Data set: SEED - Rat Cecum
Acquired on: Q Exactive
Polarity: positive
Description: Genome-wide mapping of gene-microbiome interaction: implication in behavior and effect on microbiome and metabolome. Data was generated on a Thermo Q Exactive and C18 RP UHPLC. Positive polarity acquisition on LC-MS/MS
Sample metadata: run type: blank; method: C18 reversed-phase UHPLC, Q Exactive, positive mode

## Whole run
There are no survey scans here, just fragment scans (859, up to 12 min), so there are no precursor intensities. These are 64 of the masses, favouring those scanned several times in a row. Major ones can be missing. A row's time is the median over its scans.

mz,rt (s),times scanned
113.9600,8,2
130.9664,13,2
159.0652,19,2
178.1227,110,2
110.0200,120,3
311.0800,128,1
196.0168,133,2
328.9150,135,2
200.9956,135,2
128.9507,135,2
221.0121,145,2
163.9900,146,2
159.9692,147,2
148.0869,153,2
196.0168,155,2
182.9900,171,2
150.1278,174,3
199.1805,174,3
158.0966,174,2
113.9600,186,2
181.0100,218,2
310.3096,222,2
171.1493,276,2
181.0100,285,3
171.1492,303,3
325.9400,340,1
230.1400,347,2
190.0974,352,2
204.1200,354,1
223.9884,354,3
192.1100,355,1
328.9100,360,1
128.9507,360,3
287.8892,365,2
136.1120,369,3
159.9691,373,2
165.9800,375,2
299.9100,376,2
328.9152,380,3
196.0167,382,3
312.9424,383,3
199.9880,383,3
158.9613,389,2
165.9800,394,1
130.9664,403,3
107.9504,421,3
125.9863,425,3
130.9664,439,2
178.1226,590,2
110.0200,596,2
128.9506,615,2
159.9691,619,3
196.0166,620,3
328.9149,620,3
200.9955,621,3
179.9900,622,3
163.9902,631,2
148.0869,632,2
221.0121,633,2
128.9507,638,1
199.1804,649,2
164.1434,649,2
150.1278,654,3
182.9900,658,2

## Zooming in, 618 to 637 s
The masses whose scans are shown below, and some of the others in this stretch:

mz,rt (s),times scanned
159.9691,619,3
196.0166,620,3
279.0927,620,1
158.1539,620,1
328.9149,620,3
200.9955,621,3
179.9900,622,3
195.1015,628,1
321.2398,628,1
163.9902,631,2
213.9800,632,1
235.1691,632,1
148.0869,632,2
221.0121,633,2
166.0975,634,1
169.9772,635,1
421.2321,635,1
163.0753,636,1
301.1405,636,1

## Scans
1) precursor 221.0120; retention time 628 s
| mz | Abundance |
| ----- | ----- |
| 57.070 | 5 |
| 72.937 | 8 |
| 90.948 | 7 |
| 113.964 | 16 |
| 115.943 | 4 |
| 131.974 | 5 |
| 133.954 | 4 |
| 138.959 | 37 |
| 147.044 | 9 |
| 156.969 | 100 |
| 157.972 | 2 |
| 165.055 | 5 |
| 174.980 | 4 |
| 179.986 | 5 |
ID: Likely inorganic or metal-containing ion. Confidence 0.80.

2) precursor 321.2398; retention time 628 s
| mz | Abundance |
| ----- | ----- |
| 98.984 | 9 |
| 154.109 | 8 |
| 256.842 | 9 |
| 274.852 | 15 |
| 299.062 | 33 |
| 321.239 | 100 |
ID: Likely siloxane background ion. This scan alone may not settle the call. Confidence 0.93.

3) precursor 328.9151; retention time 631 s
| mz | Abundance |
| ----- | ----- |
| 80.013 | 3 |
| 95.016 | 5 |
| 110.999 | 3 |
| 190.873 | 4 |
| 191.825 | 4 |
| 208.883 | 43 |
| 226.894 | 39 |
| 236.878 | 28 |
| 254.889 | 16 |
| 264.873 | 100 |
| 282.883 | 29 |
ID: Likely inorganic or metal-containing ion. Confidence 0.80.

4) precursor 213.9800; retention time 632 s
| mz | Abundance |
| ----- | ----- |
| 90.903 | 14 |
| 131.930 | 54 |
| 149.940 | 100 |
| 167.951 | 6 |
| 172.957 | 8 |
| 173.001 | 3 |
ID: Likely inorganic or metal-containing ion. Confidence 0.80.

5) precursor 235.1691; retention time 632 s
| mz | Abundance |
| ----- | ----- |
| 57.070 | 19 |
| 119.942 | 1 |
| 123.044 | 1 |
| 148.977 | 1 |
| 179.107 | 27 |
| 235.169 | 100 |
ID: Precursor loses C4H8 to 179.107. [M+H]+ of C15H22O2; a weak lead is 3,5-Ditert-butyl-4-hydroxybenzaldehyde, CC(C)(C)c1cc(C=O)cc(C(C)(C)C)c1O or something close to it. Confidence 0.59.
Ranked candidates for C15H22O2 [M+H]+:
  3,5-Ditert-butyl-4-hydroxybenzaldehyde, CC(C)(C)c1cc(C=O)cc(C(C)(C)C)c1O: 0.47
  3,5-Di-tert-butylsalicylaldehyde, CC(C)(C)c1cc(C=O)c(O)c(C(C)(C)C)c1: 0.06
  none of these: 0.47

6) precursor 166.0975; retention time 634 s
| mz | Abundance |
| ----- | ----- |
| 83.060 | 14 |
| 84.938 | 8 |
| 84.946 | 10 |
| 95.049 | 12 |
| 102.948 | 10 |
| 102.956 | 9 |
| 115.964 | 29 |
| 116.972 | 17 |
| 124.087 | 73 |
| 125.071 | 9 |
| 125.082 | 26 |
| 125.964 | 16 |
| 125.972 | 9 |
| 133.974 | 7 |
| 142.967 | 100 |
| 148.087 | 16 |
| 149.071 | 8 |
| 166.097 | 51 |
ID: Precursor loses H2O to 148.087, C2H2O to 124.087. C8H12N3O+; most likely C8H11N3O as [M+H]+. No structure assigned.

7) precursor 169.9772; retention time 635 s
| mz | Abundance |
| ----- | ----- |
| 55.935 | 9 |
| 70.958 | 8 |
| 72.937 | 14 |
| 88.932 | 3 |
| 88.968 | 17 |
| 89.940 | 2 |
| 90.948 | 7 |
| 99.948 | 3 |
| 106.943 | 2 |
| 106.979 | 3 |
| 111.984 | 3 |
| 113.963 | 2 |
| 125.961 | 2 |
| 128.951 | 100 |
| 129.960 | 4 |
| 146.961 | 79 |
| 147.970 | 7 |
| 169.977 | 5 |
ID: Likely inorganic or metal-containing ion. Confidence 0.80.

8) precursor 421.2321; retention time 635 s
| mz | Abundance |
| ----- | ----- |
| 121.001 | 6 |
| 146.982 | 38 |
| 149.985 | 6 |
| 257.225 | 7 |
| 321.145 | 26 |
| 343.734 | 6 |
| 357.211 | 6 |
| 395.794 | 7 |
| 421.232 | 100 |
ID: [M+Na]+ of C18H39O7P; best candidate, uncertain: Tri(butoxyethyl)phosphate, CCCCOCCOP(=O)(OCCOCCCC)OCCOCCCC. Confidence 0.61. Class: Organic phosphoric acids and derivatives.
Ranked candidates for C18H39O7P [M+Na]+:
  Tri(butoxyethyl)phosphate, CCCCOCCOP(=O)(OCCOCCCC)OCCOCCCC: 0.74
  2-[2-(2-dodecoxyethoxy)ethoxy]ethyl dihydrogen phosphate, CCCCCCCCCCCCOCCOCCOCCOP(=O)(O)O: 0.07
  tris[2-(2-methylpropoxy)ethyl] phosphate, CC(C)COCCOP(=O)(OCCOCC(C)C)OCCOCC(C)C: 0.03
  none of these: 0.16

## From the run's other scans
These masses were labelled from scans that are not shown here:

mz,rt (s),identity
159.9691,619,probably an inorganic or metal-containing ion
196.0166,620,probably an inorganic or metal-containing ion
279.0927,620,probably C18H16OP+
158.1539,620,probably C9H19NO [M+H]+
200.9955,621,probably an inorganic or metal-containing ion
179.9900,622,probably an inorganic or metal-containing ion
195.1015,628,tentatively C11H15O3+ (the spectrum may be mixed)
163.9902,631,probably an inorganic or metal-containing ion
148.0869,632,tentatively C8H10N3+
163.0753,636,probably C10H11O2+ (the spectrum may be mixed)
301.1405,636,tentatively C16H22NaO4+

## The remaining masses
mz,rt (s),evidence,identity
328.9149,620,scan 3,probably an inorganic or metal-containing ion
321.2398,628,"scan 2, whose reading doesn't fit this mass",unlabelled
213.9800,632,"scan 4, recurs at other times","probably an inorganic or metal-containing ion (perhaps background, or a peak's tail)"
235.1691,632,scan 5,"tentatively 3,5-Ditert-butyl-4-hydroxybenzaldehyde or an isomer, C15H22O2 [M+H]+, usually a lab contaminant"
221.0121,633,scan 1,probably an inorganic or metal-containing ion
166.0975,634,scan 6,probably C8H11N3O [M+H]+
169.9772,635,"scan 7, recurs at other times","probably an inorganic or metal-containing ion (perhaps background, or a peak's tail)"
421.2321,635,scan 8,"tentatively Tri(butoxyethyl)phosphate, C18H39O7P [M+Na]+, usually a lab contaminant"